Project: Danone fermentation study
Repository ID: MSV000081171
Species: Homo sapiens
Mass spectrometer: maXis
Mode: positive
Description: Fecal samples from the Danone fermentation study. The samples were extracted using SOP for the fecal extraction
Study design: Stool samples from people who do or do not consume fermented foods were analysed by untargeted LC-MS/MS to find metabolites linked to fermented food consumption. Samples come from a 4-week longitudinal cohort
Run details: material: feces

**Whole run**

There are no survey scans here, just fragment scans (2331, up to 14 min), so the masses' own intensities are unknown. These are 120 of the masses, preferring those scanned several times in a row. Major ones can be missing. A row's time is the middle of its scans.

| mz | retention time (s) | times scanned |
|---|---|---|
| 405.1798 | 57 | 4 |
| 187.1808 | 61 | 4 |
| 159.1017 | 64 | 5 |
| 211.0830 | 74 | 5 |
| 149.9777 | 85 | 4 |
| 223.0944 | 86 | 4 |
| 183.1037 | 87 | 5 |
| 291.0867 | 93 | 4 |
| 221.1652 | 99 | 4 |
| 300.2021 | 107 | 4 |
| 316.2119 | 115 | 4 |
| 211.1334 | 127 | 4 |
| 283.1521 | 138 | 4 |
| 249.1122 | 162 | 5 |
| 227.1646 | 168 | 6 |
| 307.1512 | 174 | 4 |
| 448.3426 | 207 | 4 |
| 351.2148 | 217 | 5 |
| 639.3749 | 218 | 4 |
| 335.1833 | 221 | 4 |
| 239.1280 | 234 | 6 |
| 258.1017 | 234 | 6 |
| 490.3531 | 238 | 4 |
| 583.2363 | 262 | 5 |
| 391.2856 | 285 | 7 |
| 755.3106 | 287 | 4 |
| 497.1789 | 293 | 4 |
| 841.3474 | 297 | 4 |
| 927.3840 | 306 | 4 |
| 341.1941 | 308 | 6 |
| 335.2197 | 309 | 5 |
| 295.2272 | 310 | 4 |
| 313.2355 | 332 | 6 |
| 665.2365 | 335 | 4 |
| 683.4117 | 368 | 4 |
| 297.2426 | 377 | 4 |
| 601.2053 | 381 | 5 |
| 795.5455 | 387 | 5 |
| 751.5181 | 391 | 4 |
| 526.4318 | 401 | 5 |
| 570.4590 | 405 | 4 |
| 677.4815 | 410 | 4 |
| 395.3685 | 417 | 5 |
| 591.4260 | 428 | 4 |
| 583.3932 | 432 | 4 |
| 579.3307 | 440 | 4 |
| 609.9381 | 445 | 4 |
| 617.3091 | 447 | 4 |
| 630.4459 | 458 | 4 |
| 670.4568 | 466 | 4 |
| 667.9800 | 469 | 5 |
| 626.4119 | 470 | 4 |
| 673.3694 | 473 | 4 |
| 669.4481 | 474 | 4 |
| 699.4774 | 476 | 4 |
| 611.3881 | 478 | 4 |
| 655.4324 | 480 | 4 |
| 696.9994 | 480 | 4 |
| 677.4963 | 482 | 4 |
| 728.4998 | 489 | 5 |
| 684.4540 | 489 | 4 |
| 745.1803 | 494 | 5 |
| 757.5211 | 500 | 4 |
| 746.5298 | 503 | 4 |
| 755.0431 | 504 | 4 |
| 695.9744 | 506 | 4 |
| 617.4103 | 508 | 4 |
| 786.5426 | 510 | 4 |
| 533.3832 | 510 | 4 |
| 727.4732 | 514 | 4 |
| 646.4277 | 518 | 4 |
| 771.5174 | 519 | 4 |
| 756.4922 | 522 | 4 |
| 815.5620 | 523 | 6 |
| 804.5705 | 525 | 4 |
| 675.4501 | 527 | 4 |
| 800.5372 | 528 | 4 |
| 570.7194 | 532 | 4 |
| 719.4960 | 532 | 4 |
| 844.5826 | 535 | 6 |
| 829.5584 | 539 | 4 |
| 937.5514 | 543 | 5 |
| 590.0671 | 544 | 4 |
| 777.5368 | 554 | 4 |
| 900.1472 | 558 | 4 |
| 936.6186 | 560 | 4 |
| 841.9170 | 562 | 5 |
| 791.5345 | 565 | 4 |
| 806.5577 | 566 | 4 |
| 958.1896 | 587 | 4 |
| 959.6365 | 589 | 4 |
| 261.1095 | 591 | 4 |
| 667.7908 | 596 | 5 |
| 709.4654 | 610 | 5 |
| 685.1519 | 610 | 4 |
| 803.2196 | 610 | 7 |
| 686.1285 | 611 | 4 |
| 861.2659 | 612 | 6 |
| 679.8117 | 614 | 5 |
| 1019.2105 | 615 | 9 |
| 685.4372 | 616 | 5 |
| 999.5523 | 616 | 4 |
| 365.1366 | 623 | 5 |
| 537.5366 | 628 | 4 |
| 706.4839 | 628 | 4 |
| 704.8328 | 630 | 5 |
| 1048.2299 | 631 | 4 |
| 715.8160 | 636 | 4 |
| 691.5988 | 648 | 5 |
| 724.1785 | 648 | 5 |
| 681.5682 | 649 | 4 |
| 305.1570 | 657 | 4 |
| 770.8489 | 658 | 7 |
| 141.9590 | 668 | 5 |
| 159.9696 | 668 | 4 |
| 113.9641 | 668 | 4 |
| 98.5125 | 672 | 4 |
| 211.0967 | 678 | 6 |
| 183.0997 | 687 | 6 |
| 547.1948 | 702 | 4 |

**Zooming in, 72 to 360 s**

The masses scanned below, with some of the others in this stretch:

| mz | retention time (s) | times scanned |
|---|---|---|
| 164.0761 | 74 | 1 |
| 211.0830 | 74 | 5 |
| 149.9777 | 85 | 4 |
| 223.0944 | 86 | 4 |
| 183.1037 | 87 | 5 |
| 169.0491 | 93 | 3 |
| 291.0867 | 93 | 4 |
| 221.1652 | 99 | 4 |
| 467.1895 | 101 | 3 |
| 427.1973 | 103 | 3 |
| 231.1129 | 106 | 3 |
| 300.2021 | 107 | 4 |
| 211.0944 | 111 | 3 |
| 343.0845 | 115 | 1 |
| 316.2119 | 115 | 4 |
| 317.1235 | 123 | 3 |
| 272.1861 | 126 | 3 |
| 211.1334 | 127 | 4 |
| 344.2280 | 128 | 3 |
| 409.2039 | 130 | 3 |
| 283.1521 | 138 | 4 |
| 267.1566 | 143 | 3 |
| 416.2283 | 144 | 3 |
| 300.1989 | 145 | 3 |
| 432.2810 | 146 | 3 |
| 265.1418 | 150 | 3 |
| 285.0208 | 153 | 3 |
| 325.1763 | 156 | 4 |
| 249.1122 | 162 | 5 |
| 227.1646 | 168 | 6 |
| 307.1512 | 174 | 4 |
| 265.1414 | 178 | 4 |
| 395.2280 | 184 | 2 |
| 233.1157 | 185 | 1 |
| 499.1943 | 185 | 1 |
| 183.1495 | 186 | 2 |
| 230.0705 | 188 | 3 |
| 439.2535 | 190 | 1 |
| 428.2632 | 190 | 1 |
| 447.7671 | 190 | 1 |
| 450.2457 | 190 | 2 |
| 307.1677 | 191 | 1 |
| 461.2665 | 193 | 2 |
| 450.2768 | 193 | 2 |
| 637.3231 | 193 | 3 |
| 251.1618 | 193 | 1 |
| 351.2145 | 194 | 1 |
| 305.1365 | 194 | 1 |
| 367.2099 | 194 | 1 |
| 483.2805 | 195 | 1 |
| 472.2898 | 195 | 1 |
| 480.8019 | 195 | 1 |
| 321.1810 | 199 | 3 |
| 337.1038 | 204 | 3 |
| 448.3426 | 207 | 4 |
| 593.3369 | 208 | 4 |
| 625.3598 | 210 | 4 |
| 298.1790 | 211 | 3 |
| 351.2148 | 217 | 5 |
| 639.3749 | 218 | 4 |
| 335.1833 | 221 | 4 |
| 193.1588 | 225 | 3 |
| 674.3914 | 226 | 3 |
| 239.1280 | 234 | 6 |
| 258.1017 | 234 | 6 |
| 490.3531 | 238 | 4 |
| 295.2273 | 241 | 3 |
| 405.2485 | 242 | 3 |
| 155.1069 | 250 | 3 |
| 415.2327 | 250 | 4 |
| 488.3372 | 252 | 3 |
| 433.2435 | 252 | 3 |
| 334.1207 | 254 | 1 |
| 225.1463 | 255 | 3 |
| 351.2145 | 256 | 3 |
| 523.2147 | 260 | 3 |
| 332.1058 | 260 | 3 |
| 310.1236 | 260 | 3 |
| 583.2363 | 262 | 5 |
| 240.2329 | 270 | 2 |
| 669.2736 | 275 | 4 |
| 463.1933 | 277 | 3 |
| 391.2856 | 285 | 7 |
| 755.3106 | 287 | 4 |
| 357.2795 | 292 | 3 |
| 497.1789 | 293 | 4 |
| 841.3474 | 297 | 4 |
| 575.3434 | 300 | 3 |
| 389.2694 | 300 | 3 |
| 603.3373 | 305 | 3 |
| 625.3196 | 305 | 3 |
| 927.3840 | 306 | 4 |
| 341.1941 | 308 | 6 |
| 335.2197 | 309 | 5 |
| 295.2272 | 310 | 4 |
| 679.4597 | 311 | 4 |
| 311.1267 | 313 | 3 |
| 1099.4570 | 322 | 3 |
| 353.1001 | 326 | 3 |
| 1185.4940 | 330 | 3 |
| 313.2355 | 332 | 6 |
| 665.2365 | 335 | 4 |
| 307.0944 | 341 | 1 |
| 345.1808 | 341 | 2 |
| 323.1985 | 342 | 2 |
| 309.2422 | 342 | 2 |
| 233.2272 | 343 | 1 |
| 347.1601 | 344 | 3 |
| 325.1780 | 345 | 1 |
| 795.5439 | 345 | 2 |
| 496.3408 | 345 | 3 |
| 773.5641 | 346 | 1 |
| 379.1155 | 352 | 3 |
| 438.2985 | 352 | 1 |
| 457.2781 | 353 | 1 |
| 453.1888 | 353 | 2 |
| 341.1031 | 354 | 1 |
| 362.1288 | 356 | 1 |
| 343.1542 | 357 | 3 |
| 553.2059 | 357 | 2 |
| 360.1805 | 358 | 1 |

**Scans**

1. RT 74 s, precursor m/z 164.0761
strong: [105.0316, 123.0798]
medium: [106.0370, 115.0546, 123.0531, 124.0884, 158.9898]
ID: Best ion formula, uncertain: C8H12NaO2+. What was isolated is the M+1 isotope of that ion. (p = 0.55)

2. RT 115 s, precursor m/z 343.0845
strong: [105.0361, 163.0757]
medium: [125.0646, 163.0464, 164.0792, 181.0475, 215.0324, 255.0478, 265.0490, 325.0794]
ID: No annotation.

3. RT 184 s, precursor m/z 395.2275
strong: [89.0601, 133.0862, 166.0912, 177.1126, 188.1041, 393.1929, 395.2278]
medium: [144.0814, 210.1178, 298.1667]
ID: Small ions: 144.0814 C10H10N+, 133.0862 C6H13O3+, 89.0601 C4H9O2+.

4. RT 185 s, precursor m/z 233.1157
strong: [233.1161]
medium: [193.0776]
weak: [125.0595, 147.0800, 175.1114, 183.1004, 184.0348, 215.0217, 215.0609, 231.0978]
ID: Best ion formula, uncertain: C12H18NaO3+. A better scan would help confirm this.

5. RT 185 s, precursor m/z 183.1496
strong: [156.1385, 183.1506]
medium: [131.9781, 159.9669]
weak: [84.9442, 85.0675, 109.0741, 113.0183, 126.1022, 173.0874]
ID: Neutral losses: HCN to 156.1385. Small ions: 156.1385 C9H18NO+. Formula candidates: C10H19N2O+ 0.10.

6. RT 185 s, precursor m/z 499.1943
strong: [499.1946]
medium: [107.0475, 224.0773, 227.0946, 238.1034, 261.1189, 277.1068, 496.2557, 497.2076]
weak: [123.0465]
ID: Best ion formula, uncertain: C25H32NaO9+. This ion alone may not settle the call.

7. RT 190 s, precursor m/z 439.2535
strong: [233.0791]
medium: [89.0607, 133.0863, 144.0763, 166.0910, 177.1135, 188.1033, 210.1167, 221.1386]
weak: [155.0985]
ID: Small ions: 144.0763 C5H10N3O2+, 133.0863 C6H13O3+.

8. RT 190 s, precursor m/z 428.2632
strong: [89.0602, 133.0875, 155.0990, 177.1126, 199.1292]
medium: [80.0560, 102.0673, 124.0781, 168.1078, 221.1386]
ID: Best ion formula, uncertain: C22H38NO7+. A better scan would help confirm this. (p = 0.81)

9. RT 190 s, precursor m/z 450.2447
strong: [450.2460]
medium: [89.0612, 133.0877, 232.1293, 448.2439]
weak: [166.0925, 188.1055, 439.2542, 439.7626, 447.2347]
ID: Best ion formula, uncertain: C22H37NNaO7+. This ion alone may not settle the call.

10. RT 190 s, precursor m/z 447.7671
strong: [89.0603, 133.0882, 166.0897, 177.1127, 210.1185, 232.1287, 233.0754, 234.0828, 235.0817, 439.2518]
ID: Small ions: 89.0603 C4H9O2+.

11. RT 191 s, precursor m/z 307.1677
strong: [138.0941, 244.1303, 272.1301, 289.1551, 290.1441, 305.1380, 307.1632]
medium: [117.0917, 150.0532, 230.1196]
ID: Neutral losses: H2O + NH3 to 272.1301. Small ions: 117.0917 C6H13O2+.

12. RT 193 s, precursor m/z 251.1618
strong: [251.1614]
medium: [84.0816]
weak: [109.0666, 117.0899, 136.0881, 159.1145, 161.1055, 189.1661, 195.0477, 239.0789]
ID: Small ions: 84.0816 C5H10N+.

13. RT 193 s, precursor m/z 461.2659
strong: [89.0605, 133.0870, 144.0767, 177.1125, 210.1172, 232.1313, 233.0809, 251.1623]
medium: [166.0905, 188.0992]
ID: Best ion formula, uncertain: C25H37N2O6+. A better scan would help confirm this.

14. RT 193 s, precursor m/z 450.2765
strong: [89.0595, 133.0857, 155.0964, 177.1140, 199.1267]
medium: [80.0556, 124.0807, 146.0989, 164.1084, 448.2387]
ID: Small ions: 89.0595 C4H9O2+.

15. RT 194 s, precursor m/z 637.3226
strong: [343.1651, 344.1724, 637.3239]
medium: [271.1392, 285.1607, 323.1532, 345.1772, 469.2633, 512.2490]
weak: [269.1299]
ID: C34H45N4O8+; most likely C17H22N2O4 as [2M+H]+. No structure assigned. This ion alone may not settle the call. (p = 0.72)

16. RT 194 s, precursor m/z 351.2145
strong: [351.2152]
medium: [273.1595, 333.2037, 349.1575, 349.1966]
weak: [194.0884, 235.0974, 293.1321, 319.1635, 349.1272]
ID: Neutral losses: H2O to 333.2037. Best ion formula, uncertain: C20H31O5+. A better scan would help confirm this.

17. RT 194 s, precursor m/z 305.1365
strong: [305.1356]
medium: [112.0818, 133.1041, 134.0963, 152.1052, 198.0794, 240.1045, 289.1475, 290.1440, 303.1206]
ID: Best ion formula, uncertain: C15H22NaO5+. A better scan would help confirm this.

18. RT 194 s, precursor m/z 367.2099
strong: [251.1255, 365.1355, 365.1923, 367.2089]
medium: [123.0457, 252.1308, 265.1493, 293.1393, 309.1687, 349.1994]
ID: Neutral losses: H2O to 349.1994. Best ion formula, uncertain: C18H32NaO6+. A better scan would help confirm this.

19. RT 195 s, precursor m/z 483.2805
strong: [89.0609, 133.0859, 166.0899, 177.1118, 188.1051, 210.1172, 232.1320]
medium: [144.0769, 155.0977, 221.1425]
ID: Small ions: 133.0859 C6H13O3+.

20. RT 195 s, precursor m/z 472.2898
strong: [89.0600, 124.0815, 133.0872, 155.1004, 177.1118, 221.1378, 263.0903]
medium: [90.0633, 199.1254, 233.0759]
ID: Best ion formula, uncertain: C24H42NO8+. A better scan would help confirm this. (p = 0.82)

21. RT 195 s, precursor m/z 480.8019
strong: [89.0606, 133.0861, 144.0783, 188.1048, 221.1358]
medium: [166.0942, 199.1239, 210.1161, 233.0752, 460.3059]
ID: Small ions: 133.0861 C6H13O3+.

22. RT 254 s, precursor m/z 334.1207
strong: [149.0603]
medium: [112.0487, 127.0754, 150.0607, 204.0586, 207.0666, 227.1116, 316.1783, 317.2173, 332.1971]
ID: C16H20N3O3S+; most likely C16H19N3O3S as [M+H]+. No structure assigned. A better scan would help confirm this. (p = 0.72)

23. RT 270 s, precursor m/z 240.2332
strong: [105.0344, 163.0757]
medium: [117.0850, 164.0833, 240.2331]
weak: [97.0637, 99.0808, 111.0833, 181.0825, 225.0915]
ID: Best ion formula, uncertain: C15H30NO+. Possibly formed in the source. Some main peaks are unassigned, so the spectrum may be mixed.

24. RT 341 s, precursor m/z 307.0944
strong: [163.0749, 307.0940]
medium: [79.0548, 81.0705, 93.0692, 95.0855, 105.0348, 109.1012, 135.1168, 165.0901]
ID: Peaks explained: 163.0749 C10H11O2+, 95.0855 C7H11+, 81.0705 C6H9+, 79.0548 C6H7+. C17H16NaO4+; most likely C17H16O4 as [M+Na]+. No structure assigned. (p = 0.73).
Ranked candidates for C17H16O4 [M+Na]+:
CC(COC(=O)c1ccccc1)OC(=O)c1ccccc1 17%
3-benzoyloxypropyl benzoate, O=C(OCCCOC(=O)c1ccccc1)c1ccccc1 15%
CC1=CC(=O)C(CCCC2=CC(=O)C(C)=CC2=O)=CC1=O 9%
none of these 59%

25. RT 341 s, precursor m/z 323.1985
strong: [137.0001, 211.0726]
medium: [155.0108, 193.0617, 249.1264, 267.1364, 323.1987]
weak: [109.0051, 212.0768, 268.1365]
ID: Neutral losses: C4H8 to 267.1364. Fragments: 267.1364 C11H24O5P+, 211.0726 C7H16O5P+, 193.0617 C7H14O4P+, 155.0108 C3H8O5P+, 137.0001 C3H6O4P+. [M+H]+ of C15H31O5P, probably butyl 3-dibutoxyphosphorylpropanoate, CCCCOC(=O)CCP(=O)(OCCCC)OCCCC. (p = 0.72).
Ranked candidates for C15H31O5P [M+H]+:
butyl 3-dibutoxyphosphorylpropanoate, CCCCOC(=O)CCP(=O)(OCCCC)OCCCC 72%
none of these 28%

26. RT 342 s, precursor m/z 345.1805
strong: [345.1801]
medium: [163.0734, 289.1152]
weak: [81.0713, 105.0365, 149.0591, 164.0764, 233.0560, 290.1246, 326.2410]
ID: Comes out with scan 25, and the two masses fit one molecule, C15H31O5P, as [M+H]+ there and [M+Na]+ here. [M+Na]+ of C15H31O5P; best candidate, uncertain: butyl 3-dibutoxyphosphorylpropanoate, CCCCOC(=O)CCP(=O)(OCCCC)OCCCC. This ion alone may not settle the call. (p = 0.68)

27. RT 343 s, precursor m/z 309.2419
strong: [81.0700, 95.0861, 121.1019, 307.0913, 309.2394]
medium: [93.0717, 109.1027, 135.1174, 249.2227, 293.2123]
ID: Small ions: 135.1174 C10H15+, 121.1019 C9H13+, 95.0861 C7H11+, 81.0700 C6H9+.

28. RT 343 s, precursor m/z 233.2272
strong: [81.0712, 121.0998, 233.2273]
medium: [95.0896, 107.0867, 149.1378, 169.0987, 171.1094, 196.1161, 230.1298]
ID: Composition C17H29+; not identified further. A better scan would help confirm this.

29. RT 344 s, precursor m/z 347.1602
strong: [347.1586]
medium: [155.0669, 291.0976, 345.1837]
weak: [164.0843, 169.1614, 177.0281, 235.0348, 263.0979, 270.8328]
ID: Neutral losses: C4H8 to 291.0976. Best ion formula, uncertain: C14H29NaO6P+. A better scan would help confirm this. (p = 0.84)

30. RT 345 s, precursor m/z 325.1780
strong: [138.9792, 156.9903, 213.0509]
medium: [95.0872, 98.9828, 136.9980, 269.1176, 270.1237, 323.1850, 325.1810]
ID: C14H30O6P+; most likely C14H29O6P as [M+H]+. No structure assigned. A better scan would help confirm this. (p = 0.82)

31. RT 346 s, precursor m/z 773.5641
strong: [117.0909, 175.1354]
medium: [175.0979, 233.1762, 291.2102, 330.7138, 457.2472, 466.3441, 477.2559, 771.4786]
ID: Best ion formula, uncertain: C39H81O14+. A better scan would help confirm this.

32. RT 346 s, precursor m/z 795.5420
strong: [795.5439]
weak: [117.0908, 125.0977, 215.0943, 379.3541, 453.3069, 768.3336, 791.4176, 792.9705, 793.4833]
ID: Best ion formula, uncertain: C39H80NaO14+. This ion alone may not settle the call.

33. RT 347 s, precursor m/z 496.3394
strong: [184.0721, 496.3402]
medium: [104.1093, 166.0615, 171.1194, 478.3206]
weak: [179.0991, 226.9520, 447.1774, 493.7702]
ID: Composition C24H51NO7P+; not identified further.

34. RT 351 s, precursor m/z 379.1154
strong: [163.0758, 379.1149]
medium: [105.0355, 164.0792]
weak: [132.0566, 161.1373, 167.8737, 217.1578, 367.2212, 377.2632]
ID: Best ion formula, uncertain: C20H20NaO6+. A better scan would help confirm this. (p = 0.81)

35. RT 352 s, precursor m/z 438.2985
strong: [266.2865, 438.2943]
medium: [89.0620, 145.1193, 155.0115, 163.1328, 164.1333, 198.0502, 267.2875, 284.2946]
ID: Small ions: 163.1328 C8H19O3+.

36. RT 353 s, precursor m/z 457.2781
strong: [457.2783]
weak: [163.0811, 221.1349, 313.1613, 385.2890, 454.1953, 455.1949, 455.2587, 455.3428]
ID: Best ion formula, uncertain: C22H42NaO8+.

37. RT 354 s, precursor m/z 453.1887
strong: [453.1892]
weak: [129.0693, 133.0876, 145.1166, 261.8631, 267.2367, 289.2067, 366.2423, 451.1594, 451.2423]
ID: Best ion formula, uncertain: C24H30NaO7+. A better scan would help confirm this.

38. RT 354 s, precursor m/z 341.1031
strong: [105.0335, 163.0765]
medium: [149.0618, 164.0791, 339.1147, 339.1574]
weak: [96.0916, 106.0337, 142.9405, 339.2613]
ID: Best ion formula, uncertain: C19H17O6+. A better scan would help confirm this.

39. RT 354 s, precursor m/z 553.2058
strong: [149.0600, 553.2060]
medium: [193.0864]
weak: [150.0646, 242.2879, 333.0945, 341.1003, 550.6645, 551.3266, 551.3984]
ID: Fragment formulas: 193.0864 C11H13O3+, 149.0600 C9H9O2+. [M+Na]+ of C28H34O10; best candidate, uncertain: bis[2-(2-benzoyloxyethoxy)ethyl] hexanedioate, O=C(CCCCC(=O)OCCOCCOC(=O)c1ccccc1)OCCOCCOC(=O)c1ccccc1. (p = 0.51).
Ranked candidates for C28H34O10 [M+Na]+:
bis[2-(2-benzoyloxyethoxy)ethyl] hexanedioate, O=C(CCCCC(=O)OCCOCCOC(=O)c1ccccc1)OCCOCCOC(=O)c1ccccc1 51%
none of these 49%

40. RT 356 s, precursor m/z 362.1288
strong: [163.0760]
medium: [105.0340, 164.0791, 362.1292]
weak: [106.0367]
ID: Best ion formula, uncertain: C22H21NO2P+. Possibly formed in the source.

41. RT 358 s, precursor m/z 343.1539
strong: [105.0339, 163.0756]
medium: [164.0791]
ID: Likely Di(propylene glycol) dibenzoate, CC(COCC(C)OC(=O)c1ccccc1)OC(=O)c1ccccc1 or a close isomer (C20H22O5, [M+H]+). (p = 0.84).
Ranked candidates for C20H22O5 [M+H]+:
Di(propylene glycol) dibenzoate, CC(COCC(C)OC(=O)c1ccccc1)OC(=O)c1ccccc1 34%
2-(2-benzoyloxypropoxy)propyl benzoate, CC(COC(=O)c1ccccc1)OCC(C)OC(=O)c1ccccc1 11%
3-(3-benzoyloxypropoxy)propyl benzoate, O=C(OCCCOCCCOC(=O)c1ccccc1)c1ccccc1 10%
2-(1-benzoyloxypropan-2-yloxy)propyl benzoate, CC(COC(=O)c1ccccc1)OC(C)COC(=O)c1ccccc1 9%
none of these 36%

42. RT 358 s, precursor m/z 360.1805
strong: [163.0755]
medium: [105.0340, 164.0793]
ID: Elutes with scan 41, and the two masses fit one molecule, C20H22O5, as [M+H]+ there and [M+NH4]+ here. [M+NH4]+ of C20H22O5; best candidate, uncertain: Di(propylene glycol) dibenzoate, CC(COCC(C)OC(=O)c1ccccc1)OC(=O)c1ccccc1. (p = 0.51).
Ranked candidates for C20H22O5 [M+NH4]+:
Di(propylene glycol) dibenzoate, CC(COCC(C)OC(=O)c1ccccc1)OC(=O)c1ccccc1 51%
2-(2-benzoyloxypropoxy)propyl benzoate, CC(COC(=O)c1ccccc1)OCC(C)OC(=O)c1ccccc1 14%
2-(1-benzoyloxypropan-2-yloxy)propyl benzoate, CC(COC(=O)c1ccccc1)OC(C)COC(=O)c1ccccc1 6%
3-(3-benzoyloxypropoxy)propyl benzoate, O=C(OCCCOCCCOC(=O)c1ccccc1)c1ccccc1 4%
none of these 25%

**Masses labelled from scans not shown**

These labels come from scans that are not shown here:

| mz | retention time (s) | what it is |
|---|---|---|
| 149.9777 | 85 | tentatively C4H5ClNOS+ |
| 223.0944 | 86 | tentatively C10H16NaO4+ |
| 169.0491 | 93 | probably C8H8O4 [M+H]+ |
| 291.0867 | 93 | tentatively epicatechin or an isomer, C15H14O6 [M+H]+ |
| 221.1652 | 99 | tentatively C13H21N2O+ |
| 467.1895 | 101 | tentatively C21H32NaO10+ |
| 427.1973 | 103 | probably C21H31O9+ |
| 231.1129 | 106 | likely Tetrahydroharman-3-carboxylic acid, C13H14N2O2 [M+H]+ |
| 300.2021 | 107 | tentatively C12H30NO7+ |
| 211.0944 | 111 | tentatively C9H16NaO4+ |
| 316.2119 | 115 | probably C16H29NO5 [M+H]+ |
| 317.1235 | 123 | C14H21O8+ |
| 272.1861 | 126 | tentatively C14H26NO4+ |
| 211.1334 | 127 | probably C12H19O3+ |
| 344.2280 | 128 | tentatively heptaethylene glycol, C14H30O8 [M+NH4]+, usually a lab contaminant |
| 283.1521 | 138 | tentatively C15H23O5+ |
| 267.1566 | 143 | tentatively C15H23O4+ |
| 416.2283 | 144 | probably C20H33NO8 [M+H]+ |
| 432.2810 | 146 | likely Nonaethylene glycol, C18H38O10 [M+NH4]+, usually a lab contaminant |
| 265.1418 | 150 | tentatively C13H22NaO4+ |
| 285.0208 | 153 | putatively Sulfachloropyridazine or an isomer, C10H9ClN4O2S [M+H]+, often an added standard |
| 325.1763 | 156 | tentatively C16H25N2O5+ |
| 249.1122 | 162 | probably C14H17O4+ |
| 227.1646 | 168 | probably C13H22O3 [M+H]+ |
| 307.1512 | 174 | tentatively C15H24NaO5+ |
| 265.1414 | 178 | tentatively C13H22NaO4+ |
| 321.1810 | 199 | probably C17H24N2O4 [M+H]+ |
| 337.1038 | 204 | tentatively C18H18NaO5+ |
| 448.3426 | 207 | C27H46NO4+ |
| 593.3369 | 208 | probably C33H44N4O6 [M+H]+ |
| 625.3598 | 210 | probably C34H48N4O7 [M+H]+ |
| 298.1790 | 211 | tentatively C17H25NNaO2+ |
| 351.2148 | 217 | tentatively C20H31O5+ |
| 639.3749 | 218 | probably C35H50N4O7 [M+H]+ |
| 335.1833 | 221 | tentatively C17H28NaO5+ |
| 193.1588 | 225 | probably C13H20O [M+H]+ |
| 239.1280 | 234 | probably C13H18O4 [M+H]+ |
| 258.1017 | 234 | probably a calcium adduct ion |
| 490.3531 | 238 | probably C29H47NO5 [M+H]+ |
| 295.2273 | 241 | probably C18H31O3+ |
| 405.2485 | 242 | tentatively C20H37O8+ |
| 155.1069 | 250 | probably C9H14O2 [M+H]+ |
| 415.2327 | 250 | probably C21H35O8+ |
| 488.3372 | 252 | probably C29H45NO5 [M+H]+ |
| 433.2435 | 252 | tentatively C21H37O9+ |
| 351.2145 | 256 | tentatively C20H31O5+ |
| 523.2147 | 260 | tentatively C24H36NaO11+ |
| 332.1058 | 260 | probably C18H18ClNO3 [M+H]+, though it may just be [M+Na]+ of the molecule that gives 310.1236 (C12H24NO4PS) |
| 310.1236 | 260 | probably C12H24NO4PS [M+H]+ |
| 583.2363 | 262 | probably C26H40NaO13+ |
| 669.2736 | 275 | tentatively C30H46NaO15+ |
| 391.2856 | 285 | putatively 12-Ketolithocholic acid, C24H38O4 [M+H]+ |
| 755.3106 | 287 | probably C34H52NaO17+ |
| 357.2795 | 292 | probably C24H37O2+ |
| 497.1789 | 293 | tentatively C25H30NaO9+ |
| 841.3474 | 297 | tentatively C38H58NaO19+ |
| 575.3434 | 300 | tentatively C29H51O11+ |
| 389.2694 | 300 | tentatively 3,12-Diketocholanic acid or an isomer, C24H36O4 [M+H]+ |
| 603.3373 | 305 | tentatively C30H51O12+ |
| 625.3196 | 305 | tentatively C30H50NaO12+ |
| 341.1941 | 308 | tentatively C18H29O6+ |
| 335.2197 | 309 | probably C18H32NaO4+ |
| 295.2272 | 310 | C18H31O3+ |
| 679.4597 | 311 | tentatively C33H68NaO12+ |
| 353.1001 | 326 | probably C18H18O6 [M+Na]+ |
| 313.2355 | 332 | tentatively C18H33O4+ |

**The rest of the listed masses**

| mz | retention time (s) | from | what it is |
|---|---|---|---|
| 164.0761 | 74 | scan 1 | perhaps an isotope peak of C8H12NaO2+ |
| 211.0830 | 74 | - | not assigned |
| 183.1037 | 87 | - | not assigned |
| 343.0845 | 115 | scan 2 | not assigned |
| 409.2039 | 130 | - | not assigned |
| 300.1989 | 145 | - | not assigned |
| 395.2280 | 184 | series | likely an ethoxylated polymer, one of a series with steps of C2H4O |
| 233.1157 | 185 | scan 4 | tentatively C12H18NaO3+ |
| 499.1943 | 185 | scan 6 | tentatively C25H32NaO9+ |
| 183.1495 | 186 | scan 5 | not assigned |
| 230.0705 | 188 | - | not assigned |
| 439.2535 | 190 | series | likely an ethoxylated polymer, one of a series with steps of C2H4O |
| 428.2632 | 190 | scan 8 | tentatively C22H38NO7+, in a PEG-type series, so probably a contaminant |
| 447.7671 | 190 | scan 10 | not assigned |
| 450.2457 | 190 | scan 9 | tentatively C22H37NNaO7+, in a PEG-type series, so probably a contaminant |
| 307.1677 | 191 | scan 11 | not assigned |
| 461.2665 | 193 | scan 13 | tentatively C25H37N2O6+ |
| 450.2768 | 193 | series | likely an ethoxylated polymer, one of a series with steps of C2H4O |
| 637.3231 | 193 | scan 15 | probably C17H22N2O4 [2M+H]+ |
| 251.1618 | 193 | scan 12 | not assigned |
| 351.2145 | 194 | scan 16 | tentatively C20H31O5+ |
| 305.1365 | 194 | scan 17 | tentatively C15H22NaO5+ |
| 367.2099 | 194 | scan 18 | tentatively C18H32NaO6+ |
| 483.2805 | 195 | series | likely an ethoxylated polymer, one of a series with steps of C2H4O |
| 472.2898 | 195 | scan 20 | tentatively C24H42NO8+, in a PEG-type series, so probably a contaminant |
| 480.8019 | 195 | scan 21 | not assigned |
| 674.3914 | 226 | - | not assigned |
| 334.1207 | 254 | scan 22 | probably C16H19N3O3S [M+H]+ |
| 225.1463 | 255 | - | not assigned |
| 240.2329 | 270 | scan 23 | tentatively C15H30NO+ (the spectrum may be mixed) |
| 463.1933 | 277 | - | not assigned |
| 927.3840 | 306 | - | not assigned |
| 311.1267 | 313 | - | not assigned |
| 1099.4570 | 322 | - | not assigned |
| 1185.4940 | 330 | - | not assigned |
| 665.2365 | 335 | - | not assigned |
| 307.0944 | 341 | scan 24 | probably C17H16O4 [M+Na]+ |
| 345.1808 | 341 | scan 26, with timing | probably [M+Na]+ of the molecule that gives 323.1985 (likely butyl 3-dibutoxyphosphorylpropanoate), usually a lab contaminant |
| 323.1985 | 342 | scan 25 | likely butyl 3-dibutoxyphosphorylpropanoate, C15H31O5P [M+H]+, usually a lab contaminant |
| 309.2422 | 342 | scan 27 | not assigned |
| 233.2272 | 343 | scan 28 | probably C17H29+ |
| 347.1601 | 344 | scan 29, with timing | probably [M+Na]+ of the molecule that gives 325.1780 (C14H29O6P) |
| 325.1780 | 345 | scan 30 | probably C14H29O6P [M+H]+ |
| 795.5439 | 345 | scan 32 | tentatively C39H80NaO14+ |
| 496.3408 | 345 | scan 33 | probably C24H51NO7P+ |
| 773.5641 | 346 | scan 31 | tentatively C39H81O14+ |
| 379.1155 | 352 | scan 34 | tentatively C20H20NaO6+ |
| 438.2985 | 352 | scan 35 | not assigned |
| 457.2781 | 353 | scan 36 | tentatively C22H42NaO8+ |
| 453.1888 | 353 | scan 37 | tentatively C24H30NaO7+ |
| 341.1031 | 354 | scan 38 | tentatively C19H17O6+ |
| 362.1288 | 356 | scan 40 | tentatively C22H21NO2P+ |
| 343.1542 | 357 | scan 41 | likely Di(propylene glycol) dibenzoate or an isomer, C20H22O5 [M+H]+, usually a lab contaminant |
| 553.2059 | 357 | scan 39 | tentatively bis[2-(2-benzoyloxyethoxy)ethyl] hexanedioate, C28H34O10 [M+Na]+, usually a lab contaminant |
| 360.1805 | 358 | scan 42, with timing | probably [M+NH4]+ of the molecule that gives 343.1542 (likely Di(propylene glycol) dibenzoate or an isomer), usually a lab contaminant |

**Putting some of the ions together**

- At 342 s, 2 masses probably come from one molecule, likely butyl 3-dibutoxyphosphorylpropanoate (C15H31O5P), usually a lab contaminant: 323.1985 [M+H]+ and 345.1808 [M+Na]+.
- At 345 s, 2 masses probably come from one molecule, C14H29O6P: 325.1780 [M+H]+ and 347.1601 [M+Na]+.
- At 357 s, 2 masses probably come from one molecule, likely Di(propylene glycol) dibenzoate or an isomer (C20H22O5), usually a lab contaminant: 343.1542 [M+H]+ and 360.1805 [M+NH4]+.